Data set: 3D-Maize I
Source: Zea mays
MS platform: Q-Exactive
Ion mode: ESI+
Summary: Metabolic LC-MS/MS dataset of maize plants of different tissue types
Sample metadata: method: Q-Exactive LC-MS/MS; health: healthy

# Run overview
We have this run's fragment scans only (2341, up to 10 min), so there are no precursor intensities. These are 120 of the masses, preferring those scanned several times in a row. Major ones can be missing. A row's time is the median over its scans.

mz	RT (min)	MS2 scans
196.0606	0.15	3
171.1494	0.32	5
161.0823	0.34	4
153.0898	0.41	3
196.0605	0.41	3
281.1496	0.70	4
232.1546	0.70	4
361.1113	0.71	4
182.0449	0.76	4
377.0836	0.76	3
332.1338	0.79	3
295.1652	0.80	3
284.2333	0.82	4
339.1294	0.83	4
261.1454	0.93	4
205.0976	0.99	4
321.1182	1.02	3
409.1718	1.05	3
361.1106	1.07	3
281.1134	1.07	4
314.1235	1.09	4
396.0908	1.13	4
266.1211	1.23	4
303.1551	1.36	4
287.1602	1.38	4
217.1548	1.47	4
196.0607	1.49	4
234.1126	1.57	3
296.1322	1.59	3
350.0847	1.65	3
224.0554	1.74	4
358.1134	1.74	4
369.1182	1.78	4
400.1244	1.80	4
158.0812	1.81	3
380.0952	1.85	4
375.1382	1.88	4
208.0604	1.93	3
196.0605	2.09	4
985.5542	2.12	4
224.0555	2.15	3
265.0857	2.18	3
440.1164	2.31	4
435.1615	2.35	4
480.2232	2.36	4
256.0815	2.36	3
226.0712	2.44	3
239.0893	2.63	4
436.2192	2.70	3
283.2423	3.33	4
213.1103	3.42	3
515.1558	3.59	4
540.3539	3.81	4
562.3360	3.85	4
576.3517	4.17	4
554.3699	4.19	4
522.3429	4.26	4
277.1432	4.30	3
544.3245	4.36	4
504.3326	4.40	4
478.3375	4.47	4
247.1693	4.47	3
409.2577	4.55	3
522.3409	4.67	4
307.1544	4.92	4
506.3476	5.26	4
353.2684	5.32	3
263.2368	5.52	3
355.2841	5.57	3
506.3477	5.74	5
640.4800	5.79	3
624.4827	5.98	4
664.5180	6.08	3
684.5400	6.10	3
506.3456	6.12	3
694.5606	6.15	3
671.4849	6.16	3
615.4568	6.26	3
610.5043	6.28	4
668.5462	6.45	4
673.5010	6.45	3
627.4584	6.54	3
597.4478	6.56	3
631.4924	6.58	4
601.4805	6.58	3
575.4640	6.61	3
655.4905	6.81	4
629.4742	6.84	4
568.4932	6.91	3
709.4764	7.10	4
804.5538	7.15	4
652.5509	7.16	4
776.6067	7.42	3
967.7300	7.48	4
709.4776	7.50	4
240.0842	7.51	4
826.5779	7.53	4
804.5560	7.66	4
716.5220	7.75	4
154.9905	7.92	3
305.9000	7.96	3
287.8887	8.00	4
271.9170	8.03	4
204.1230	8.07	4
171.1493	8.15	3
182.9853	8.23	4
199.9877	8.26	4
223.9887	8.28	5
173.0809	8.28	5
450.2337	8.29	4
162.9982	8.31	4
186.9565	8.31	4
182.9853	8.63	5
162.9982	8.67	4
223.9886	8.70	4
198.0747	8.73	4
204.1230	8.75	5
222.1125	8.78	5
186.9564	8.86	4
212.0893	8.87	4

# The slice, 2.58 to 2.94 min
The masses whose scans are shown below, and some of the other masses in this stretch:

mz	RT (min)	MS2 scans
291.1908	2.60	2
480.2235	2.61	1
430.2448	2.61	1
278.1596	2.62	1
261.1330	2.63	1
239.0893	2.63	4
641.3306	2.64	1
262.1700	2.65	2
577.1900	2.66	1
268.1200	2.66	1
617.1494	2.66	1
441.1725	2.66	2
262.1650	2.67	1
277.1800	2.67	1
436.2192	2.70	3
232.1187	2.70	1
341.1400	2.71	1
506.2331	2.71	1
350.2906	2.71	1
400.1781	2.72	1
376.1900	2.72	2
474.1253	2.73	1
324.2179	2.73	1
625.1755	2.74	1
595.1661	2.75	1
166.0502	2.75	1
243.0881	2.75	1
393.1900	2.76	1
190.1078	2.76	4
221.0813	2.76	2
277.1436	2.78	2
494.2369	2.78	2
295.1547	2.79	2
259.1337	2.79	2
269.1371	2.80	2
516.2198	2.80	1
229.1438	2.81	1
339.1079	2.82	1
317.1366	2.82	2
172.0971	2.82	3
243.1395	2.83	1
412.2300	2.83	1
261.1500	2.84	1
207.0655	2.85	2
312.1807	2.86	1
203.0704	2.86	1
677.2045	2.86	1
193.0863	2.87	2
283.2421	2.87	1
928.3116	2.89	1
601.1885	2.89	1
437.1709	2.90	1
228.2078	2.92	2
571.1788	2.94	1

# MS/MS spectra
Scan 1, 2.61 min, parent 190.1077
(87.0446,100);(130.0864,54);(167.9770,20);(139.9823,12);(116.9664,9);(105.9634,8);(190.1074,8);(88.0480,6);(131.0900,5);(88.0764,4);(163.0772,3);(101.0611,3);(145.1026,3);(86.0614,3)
Composition C8H16NO4+; not identified further. (p = 1.00).
Fragment ions:
  190.1074 = precursor
  130.0864 = C6H12NO2+ loss of C2H4O2
  88.0764 = C4H10NO+
  87.0446 = C4H7O2+

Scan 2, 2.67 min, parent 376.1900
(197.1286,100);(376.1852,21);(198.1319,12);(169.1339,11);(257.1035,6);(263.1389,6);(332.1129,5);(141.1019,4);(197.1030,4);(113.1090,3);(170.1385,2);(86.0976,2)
Tentative formulas, best first: C16H30N3O5S+ 0.16. By mass alone: 169.1339 C9H17N2O+.

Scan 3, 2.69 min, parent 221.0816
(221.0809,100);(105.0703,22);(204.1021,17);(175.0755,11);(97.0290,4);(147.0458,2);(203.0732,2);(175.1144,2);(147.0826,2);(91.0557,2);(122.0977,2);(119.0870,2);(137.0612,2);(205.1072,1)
Best ion formula, uncertain: C12H13O4+. (p = 0.53).
Fragment ions:
  221.0809 = precursor
  175.0755 = C11H11O2+ loss of CH2O2
  105.0703 = C8H9+
  97.0290 = C5H5O2+

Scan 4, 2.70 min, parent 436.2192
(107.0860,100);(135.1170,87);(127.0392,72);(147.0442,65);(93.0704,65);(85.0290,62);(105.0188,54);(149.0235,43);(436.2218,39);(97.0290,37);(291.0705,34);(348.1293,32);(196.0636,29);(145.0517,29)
Composition C19H34NO10+; not identified further. (p = 1.00).
Fragment ions:
  436.2218 = precursor
  348.1293 = C14H22NO9+ loss of C5H12O
  291.0705 = C11H15O9+
  149.0235 = C8H5O3+
  147.0442 = C9H7O2+
  135.1170 = C10H15+
  127.0392 = C6H7O3+
  107.0860 = C8H11+
  105.0188 = C3H5O4+
  97.0290 = C5H5O2+
  93.0704 = C7H9+
  85.0290 = C4H5O2+

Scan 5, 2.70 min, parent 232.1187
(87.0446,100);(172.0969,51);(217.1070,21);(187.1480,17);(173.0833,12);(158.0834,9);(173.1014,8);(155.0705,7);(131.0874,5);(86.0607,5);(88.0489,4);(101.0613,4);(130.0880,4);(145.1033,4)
Likely formula C10H17NO5 ([M+H]+, ion C10H18NO5+). This scan alone may not settle the call. (p = 0.77).
Chance of each structure for C10H17NO5 [M+H]+:
  2-[acetyl(2-acetyloxyethyl)amino]ethyl acetate, CC(=O)OCCN(CCOC(C)=O)C(C)=O (0.37)
  none of these (0.63)
Fragment ions:
  172.0969 = C8H14NO3+ loss of C2H4O2
  155.0705 = C8H11O3+ loss of C2H7NO2
  87.0446 = C4H7O2+
  86.0607 = C4H8NO+

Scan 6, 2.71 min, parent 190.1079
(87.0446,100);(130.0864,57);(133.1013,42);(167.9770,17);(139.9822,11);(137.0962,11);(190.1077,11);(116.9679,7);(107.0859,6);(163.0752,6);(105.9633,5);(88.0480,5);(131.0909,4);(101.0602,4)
Composition C8H16NO4+; not identified further. (p = 1.00). Class: Carboxylic acids and derivatives.
Fragment ions:
  190.1077 = precursor
  130.0864 = C6H12NO2+ loss of C2H4O2
  87.0446 = C4H7O2+

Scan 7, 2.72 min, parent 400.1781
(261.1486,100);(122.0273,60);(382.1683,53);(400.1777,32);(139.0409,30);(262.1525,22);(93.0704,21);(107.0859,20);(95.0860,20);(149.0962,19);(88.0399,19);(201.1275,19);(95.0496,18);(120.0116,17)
Likely formula C19H29NO6S ([M+H]+, ion C19H30NO6S+). (p = 0.77).
Chance of each structure for C19H29NO6S [M+H]+:
  CC1CCCC=CC2CC(=O)CC2C(O)C(SCC(N)C(=O)O)CC(=O)O1 (in silico) (0.11)
  CC1(C)C(O)CCC2(C)C1CC(=O)CC21OC(=O)CC1SCC(N)C(=O)O (in silico) (0.04)
  none of these (0.85)
Fragment ions:
  400.1777 = precursor
  382.1683 = C19H28NO5S+ loss of H2O
  261.1486 = C16H21O3+
  201.1275 = C14H17O+
  149.0962 = C10H13O+
  122.0273 = C3H8NO2S+
  120.0116 = C3H6NO2S+
  107.0859 = C8H11+
  95.0860 = C7H11+
  95.0496 = C6H7O+
  93.0704 = C7H9+
  88.0399 = C3H6NO2+

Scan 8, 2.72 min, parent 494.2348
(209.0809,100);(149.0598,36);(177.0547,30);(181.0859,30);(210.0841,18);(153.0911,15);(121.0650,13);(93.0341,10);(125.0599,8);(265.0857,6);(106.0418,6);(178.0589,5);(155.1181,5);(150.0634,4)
By mass alone: 125.0599 C7H9O2+, 121.0650 C8H9O+, 93.0341 C6H5O+.

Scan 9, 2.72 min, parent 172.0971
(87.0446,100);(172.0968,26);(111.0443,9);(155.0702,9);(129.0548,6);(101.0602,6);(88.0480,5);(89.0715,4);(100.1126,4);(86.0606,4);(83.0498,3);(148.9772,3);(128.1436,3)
Composition C8H14NO3+; not identified further. (p = 0.99).
Fragment ions:
  172.0968 = precursor
  155.0702 = C8H11O3+ loss of NH3
  129.0548 = C6H9O3+ loss of C2H5N
  111.0443 = C6H7O2+ loss of C2H7NO
  101.0602 = C5H9O2+ loss of C3H5NO
  100.1126 = C6H14N+ loss of C2O3
  87.0446 = C4H7O2+ loss of C4H7NO

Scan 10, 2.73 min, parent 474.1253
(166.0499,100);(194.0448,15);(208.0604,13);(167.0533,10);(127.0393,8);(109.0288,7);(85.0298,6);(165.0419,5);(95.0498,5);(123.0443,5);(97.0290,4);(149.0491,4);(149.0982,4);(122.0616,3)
Composition C19H24NO13+; not identified further. (p = 0.99). Class: Organooxygen compounds.
Fragment ions:
  208.0604 = C10H10NO4+
  194.0448 = C9H8NO4+
  166.0499 = C8H8NO3+
  127.0393 = C6H7O3+
  123.0443 = C7H7O2+
  109.0288 = C6H5O2+
  97.0290 = C5H5O2+
  95.0498 = C6H7O+

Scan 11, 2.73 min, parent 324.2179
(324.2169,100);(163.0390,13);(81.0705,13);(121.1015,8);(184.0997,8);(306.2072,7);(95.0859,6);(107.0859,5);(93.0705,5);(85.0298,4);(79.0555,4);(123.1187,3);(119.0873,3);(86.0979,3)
Tentative formulas, best first: C18H30NO4+ 0.78. If right, neutral C18H29NO4, [M+H]+. Under C18H30NO4+: assigned ions: 306.2072 C18H28NO3+, 163.0390 C9H7O3+, 107.0859 C8H11+, 95.0859 C7H11+, 93.0705 C7H9+, 81.0705 C6H9+. Neutral losses: H2O to 306.2072.

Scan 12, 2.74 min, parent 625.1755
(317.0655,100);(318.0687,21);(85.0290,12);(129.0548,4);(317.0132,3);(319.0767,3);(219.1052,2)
Neutral formula C28H32O16 ([M+H]+); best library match isorhamnetin-3-O-rutinoside, SMILES COc1cc(-c2oc3cc(O)cc(O)c3c(=O)c2OC2OC(COC3OC(C)C(O)C(O)C3O)C(O)C(O)C2O)ccc1O. Regioisomers cannot be ruled out by MS2.
Fragment ions:
  317.0655 = C16H13O7+
  129.0548 = C6H9O3+
  85.0290 = C4H5O2+

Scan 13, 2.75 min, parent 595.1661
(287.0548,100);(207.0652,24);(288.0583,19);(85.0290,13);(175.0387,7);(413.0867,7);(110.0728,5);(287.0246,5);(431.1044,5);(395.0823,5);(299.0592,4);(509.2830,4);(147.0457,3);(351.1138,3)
Composition C27H31O15+; not identified further. (p = 0.99). Class: Flavonoids.
Fragment ions:
  431.1044 = C14H23O15+
  413.0867 = C21H17O9+
  395.0823 = C14H19O13+
  287.0548 = C15H11O6+
  287.0246 = C7H11O12+
  207.0652 = C11H11O4+
  175.0387 = C10H7O3+
  85.0290 = C4H5O2+

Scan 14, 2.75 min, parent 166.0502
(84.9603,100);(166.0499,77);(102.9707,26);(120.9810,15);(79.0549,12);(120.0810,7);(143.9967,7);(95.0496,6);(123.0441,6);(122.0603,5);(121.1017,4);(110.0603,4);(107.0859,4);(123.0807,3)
Probably not a sample metabolite as such: calcium adduct ion, CaC2H12N3O3+. (p = 0.59)

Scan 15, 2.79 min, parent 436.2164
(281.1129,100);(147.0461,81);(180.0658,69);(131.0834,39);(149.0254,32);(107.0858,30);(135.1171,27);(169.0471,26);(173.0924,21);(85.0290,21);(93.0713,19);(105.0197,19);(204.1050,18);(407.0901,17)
Best ion formula, uncertain: C19H34NO10+. This scan alone may not settle the call.

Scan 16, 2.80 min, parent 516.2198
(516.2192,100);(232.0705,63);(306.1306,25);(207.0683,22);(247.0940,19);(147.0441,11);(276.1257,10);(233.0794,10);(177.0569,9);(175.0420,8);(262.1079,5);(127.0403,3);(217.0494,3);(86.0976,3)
[M+Na]+ of C25H35NO9, probably COc1cc(C(NCCO)C(CO)Oc2c(OC)cc(C=CCO)cc2OC)cc(OC)c1OC. (p = 0.71).
Chance of each structure for C25H35NO9 [M+Na]+:
  COc1cc(C(NCCO)C(CO)Oc2c(OC)cc(C=CCO)cc2OC)cc(OC)c1OC (0.71)
  none of these (0.29)
Fragment ions:
  516.2192 = precursor
  306.1306 = C14H21NNaO5+
  262.1079 = C14H16NO4+
  247.0940 = C12H16NaO4+
  233.0794 = C11H14NaO4+
  232.0705 = C11H13NaO4+•
  217.0494 = C12H9O4+
  207.0683 = C14H9NO+•
  177.0569 = C13H7N+•
  147.0441 = C9H7O2+
  86.0976 = C5H12N+

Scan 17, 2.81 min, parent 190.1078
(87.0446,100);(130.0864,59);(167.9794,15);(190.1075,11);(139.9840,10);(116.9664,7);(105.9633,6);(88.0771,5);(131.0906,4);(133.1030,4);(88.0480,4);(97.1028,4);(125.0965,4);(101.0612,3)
Composition C8H16NO4+; not identified further. (p = 1.00). Class: Carboxylic acids and derivatives.
Fragment ions:
  190.1075 = precursor
  130.0864 = C6H12NO2+ loss of C2H4O2
  87.0446 = C4H7O2+

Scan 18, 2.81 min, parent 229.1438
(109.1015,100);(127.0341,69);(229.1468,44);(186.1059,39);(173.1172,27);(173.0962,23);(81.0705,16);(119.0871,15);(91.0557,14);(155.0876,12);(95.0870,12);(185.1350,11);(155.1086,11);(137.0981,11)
Best ion formula, uncertain: C12H21O4+.

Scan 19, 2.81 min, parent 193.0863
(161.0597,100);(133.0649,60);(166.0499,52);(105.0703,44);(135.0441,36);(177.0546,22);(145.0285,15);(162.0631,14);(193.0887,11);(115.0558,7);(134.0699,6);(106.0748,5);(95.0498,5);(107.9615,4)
Likely Sinapyl alcohol, COc1cc(C=CCO)cc(OC)c1O or a close isomer (C11H14O4, [M+H-H2O]+). (p = 0.74). Class: Phenols.
Chance of each structure for C11H14O4 [M+H-H2O]+:
  Sinapyl alcohol, COc1cc(C=CCO)cc(OC)c1O (0.18)
  none of these (0.82)
Fragment ions:
  177.0546 = C10H9O3+ loss of CH4
  161.0597 = C10H9O2+ loss of CH4O
  145.0285 = C9H5O2+
  135.0441 = C8H7O2+ loss of C3H6O
  133.0649 = C9H9O+ loss of C2H4O2
  105.0703 = C8H9+ loss of C3H4O3
  95.0498 = C6H7O+ loss of C5H6O2

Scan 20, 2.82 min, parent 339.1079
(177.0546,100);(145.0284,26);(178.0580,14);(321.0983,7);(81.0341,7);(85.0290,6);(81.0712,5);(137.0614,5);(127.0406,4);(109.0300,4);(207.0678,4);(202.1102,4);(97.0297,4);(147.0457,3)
Best ion formula, uncertain: C16H19O8+. Possibly formed in the source. (p = 0.88).
Fragment ions:
  321.0983 = C16H17O7+ loss of H2O
  177.0546 = C10H9O3+
  145.0284 = C9H5O2+
  85.0290 = C4H5O2+
  81.0341 = C5H5O+

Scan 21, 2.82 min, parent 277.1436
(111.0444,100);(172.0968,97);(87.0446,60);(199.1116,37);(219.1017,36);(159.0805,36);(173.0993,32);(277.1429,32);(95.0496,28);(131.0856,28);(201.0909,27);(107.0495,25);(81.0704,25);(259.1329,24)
Composition C16H21O4+; not identified further. (p = 1.00).
Fragment ions:
  277.1429 = precursor
  259.1329 = C16H19O3+ loss of H2O
  219.1017 = C13H15O3+ loss of C3H6O
  201.0909 = C13H13O2+ loss of C3H8O2
  199.1116 = C14H15O+ loss of C2H6O3
  159.0805 = C11H11O+
  131.0856 = C10H11+
  111.0444 = C6H7O2+
  107.0495 = C7H7O+
  95.0496 = C6H7O+
  87.0446 = C4H7O2+
  81.0704 = C6H9+

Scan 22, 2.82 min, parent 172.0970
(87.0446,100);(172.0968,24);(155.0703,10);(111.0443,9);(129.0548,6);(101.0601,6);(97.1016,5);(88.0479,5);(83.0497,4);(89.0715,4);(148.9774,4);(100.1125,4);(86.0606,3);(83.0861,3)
Composition C8H14NO3+; not identified further. (p = 0.99).
Fragment ions:
  172.0968 = precursor
  155.0703 = C8H11O3+ loss of NH3
  129.0548 = C6H9O3+ loss of C2H5N
  111.0443 = C6H7O2+ loss of C2H7NO
  101.0601 = C5H9O2+ loss of C3H5NO
  97.1016 = C7H13+ loss of CHNO3
  87.0446 = C4H7O2+ loss of C4H7NO
  83.0497 = C5H7O+ loss of C3H7NO2

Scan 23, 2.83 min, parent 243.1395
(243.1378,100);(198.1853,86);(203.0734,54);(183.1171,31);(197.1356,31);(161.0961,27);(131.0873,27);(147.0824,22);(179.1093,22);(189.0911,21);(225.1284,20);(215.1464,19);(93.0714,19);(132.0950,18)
Neutral losses: H2O to 225.1284, CH2O2 to 197.1356.

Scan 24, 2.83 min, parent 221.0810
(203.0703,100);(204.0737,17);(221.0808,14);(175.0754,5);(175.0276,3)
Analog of Citrinin (CC1=c2c(C)c(O)c(C(=O)O)c(O)c2=COC1C); mass difference -30.0106, -CH2O. 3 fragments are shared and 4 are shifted. Formula C12H12O4, [M+H]+. The link is tentative.
Fragment ions:
  221.0808 = precursor
  203.0703 = C12H11O3+ loss of H2O
  175.0754 = C11H11O2+ loss of CH2O2

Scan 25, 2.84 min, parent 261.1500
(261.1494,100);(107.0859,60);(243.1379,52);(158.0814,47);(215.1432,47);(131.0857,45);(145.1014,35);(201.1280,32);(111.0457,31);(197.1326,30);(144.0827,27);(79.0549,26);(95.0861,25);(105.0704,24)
Composition C16H21O3+; not identified further. (p = 1.00).
Fragment ions:
  261.1494 = precursor
  243.1379 = C16H19O2+ loss of H2O
  215.1432 = C15H19O+ loss of CH2O2
  201.1280 = C14H17O+ loss of C2H4O2
  197.1326 = C15H17+ loss of CH2O2 + H2O
  145.1014 = C11H13+
  131.0857 = C10H11+
  107.0859 = C8H11+
  105.0704 = C8H9+
  95.0861 = C7H11+
  79.0549 = C6H7+

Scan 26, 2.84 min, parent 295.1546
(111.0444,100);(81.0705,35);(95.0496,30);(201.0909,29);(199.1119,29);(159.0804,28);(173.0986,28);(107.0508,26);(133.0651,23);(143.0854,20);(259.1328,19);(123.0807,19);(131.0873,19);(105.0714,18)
Formula C16H22O5, ion [M+H]+. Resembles 4-hydroxy-4-[(1S,2R)-4-oxo-2-[(E)-6-oxohept-1-enyl]cyclopentyl]but-2-enoic acid (CC(=O)CCCC=CC1CC(=O)CC1C(O)C=CC(=O)O) but not peak for peak; possibly an isomer.
Fragment ions:
  201.0909 = C13H13O2+
  199.1119 = C14H15O+
  159.0804 = C11H11O+
  143.0854 = C11H11+
  133.0651 = C9H9O+
  123.0807 = C8H11O+
  111.0444 = C6H7O2+
  95.0496 = C6H7O+
  81.0705 = C6H9+

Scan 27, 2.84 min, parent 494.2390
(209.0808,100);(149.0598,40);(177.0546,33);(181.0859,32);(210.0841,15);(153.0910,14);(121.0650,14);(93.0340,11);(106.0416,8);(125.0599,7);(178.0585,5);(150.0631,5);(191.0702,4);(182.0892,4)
Comes out with scan 16, and together they fit one molecule, C25H35NO9, as [M+Na]+ there and [M+H]+ here. So this ion is probably C25H36NO9+.
Chance of each structure for C25H32O9 [M+NH4]+:
  COc1cc(C(OC(C)=O)C(C)Oc2c(OC)cc(C=CCO)cc2OC)cc(OC)c1OC (0.12)
  none of these (0.88)
Fragment ions:
  209.0808 = C11H13O4+
  191.0702 = C11H11O3+
  181.0859 = C10H13O3+
  177.0546 = C10H9O3+
  153.0910 = C9H13O2+
  149.0598 = C9H9O2+
  125.0599 = C7H9O2+
  121.0650 = C8H9O+
  93.0340 = C6H5O+

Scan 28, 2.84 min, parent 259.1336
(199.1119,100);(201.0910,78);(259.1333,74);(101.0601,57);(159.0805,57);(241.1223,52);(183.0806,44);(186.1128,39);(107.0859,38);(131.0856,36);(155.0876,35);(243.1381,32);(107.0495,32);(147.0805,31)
Appears at about the same time as scan 26, and the two masses fit one molecule, C16H22O5, as [M+H]+ there and [M+H-2H2O]+ here. That would make the ion C16H19O3+.
Fragment ions:
  259.1333 = precursor
  241.1223 = C16H17O2+ loss of H2O
  201.0910 = C13H13O2+ loss of C3H6O
  199.1119 = C14H15O+ loss of C2H4O2
  183.0806 = C13H11O+ loss of C3H8O2
  159.0805 = C11H11O+
  147.0805 = C10H11O+
  131.0856 = C10H11+
  107.0859 = C8H11+
  107.0495 = C7H7O+
  101.0601 = C5H9O2+

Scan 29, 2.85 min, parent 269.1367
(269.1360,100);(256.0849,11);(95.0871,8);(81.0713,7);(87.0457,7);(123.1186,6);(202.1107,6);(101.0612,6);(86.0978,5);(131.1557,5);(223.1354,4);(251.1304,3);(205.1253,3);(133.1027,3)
Unassigned.

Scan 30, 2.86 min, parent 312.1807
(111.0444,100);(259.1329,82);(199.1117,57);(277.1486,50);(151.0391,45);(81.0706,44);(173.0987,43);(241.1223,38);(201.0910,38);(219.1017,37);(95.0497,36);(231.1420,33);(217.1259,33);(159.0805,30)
Comes out with scan 26, and together they fit one molecule, C16H22O5, as [M+H]+ there and [M+NH4]+ here. The ion is then C16H26NO5+.
Fragment ions:
  259.1329 = C16H19O3+ loss of 2 H2O + NH3
  241.1223 = C16H17O2+
  219.1017 = C13H15O3+
  201.0910 = C13H13O2+
  199.1117 = C14H15O+
  159.0805 = C11H11O+
  151.0391 = C8H7O3+
  111.0444 = C6H7O2+
  95.0497 = C6H7O+
  81.0706 = C6H9+

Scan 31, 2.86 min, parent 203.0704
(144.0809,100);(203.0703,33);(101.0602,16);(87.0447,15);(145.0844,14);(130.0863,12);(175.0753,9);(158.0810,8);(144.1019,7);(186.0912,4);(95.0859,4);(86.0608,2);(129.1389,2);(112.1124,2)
Best ion formula, uncertain: C12H11O3+. This ion alone may not settle the call. Some main peaks are unassigned, so the spectrum may be mixed.

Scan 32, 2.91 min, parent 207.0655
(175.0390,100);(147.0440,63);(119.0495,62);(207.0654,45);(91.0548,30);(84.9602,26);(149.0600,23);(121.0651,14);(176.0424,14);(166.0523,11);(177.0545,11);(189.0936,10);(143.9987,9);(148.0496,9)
[M+H-H2O]+ of C11H12O5, probably Sinapic acid, COc1cc(C=CC(=O)O)cc(OC)c1O. (p = 0.80). Class: Cinnamic acids and derivatives.
Chance of each structure for C11H12O5 [M+H-H2O]+:
  Sinapic acid, COc1cc(C=CC(=O)O)cc(OC)c1O (0.80)
  none of these (0.20)
Fragment ions:
  207.0654 = precursor
  177.0545 = C10H9O3+ feruloyl acylium
  175.0390 = C10H7O3+ loss of CH4O
  149.0600 = C9H9O2+ loss of C2H2O2
  147.0440 = C9H7O2+ coumaroyl acylium
  121.0651 = C8H9O+ loss of C3H2O3
  119.0495 = C8H7O+ loss of C3H4O3
  91.0548 = C7H7+ benzyl/tropylium

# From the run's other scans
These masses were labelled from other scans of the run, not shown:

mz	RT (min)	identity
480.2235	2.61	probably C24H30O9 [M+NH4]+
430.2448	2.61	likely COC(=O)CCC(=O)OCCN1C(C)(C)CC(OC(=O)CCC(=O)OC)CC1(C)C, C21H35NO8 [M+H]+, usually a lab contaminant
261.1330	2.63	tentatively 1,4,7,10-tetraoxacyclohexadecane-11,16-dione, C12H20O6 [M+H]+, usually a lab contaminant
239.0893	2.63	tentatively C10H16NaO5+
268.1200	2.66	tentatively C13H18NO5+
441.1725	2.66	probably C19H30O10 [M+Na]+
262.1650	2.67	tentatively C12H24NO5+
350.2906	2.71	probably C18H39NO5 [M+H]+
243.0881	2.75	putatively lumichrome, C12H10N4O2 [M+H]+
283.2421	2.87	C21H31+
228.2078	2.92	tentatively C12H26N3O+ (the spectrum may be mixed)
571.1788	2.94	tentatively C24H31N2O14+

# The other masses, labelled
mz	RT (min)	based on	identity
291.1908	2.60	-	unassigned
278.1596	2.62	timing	probably [M+NH4]+ of the molecule that gives 261.1330 (tentatively 1,4,7,10-tetraoxacyclohexadecane-11,16-dione), usually a lab contaminant
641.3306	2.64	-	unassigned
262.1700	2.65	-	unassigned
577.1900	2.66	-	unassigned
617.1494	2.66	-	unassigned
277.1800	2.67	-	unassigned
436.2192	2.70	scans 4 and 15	C19H34NO10+
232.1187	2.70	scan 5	probably C10H17NO5 [M+H]+
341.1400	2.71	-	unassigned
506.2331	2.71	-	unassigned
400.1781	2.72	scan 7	probably C19H29NO6S [M+H]+
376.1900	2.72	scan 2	unassigned
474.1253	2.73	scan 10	C19H24NO13+
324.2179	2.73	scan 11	unassigned
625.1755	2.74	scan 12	putatively isorhamnetin-3-O-rutinoside or an isomer, C28H32O16 [M+H]+
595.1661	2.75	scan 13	C27H31O15+
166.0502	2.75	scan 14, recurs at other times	probably a calcium adduct ion (perhaps background, or a peak's tail)
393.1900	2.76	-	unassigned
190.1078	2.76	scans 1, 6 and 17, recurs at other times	C8H16NO4+ (perhaps background, or a peak's tail)
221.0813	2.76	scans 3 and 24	probably C12H12O4 [M+H]+
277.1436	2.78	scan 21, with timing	probably [M+H-H2O]+ of the molecule that gives 295.1547 (C16H22O5)
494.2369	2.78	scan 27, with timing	probably [M+H]+ of the molecule that gives 516.2198 (C25H35NO9)
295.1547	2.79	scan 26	tentatively 4-hydroxy-4-[(1S,2R)-4-oxo-2-[(E)-6-oxohept-1-enyl]cyclopentyl]but-2-enoic acid or an isomer, C16H22O5 [M+H]+
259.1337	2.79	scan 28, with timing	probably [M+H-2H2O]+ of the molecule that gives 295.1547 (C16H22O5)
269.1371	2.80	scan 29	unassigned
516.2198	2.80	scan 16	likely COc1cc(C(NCCO)C(CO)Oc2c(OC)cc(C=CCO)cc2OC)cc(OC)c1OC, C25H35NO9 [M+Na]+
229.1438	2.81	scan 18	tentatively C12H21O4+
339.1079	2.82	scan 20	tentatively C16H19O8+
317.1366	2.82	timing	probably [M+Na]+ of the molecule that gives 295.1547 (C16H22O5)
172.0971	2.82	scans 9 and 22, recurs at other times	C8H14NO3+ (perhaps background, or a peak's tail)
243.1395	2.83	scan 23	unassigned
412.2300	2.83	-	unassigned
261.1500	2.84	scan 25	C16H21O3+
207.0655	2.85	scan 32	likely Sinapic acid, C11H12O5 [M+H-H2O]+
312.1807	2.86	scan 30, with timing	probably [M+NH4]+ of the molecule that gives 295.1547 (C16H22O5)
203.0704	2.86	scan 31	tentatively C12H11O3+ (the spectrum may be mixed)
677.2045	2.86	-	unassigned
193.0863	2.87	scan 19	likely Sinapyl alcohol or an isomer, C11H14O4 [M+H-H2O]+
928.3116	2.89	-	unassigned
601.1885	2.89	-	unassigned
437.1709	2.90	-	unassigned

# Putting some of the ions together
- At 2.63 min, 2 masses probably come from one molecule, tentatively 1,4,7,10-tetraoxacyclohexadecane-11,16-dione (C12H20O6), usually a lab contaminant: 261.1330 [M+H]+ and 278.1596 [M+NH4]+.
- At 2.79 min, 5 masses probably come from one molecule, tentatively 4-hydroxy-4-[(1S,2R)-4-oxo-2-[(E)-6-oxohept-1-enyl]cyclopentyl]but-2-enoic acid or an isomer (C16H22O5): 295.1547 [M+H]+, 317.1366 [M+Na]+, 312.1807 [M+NH4]+, 277.1436 [M+H-H2O]+ and 259.1337 [M+H-2H2O]+.
- At 2.80 min, 2 masses probably come from one molecule, likely COc1cc(C(NCCO)C(CO)Oc2c(OC)cc(C=CCO)cc2OC)cc(OC)c1OC (C25H35NO9): 516.2198 [M+Na]+ and 494.2369 [M+H]+.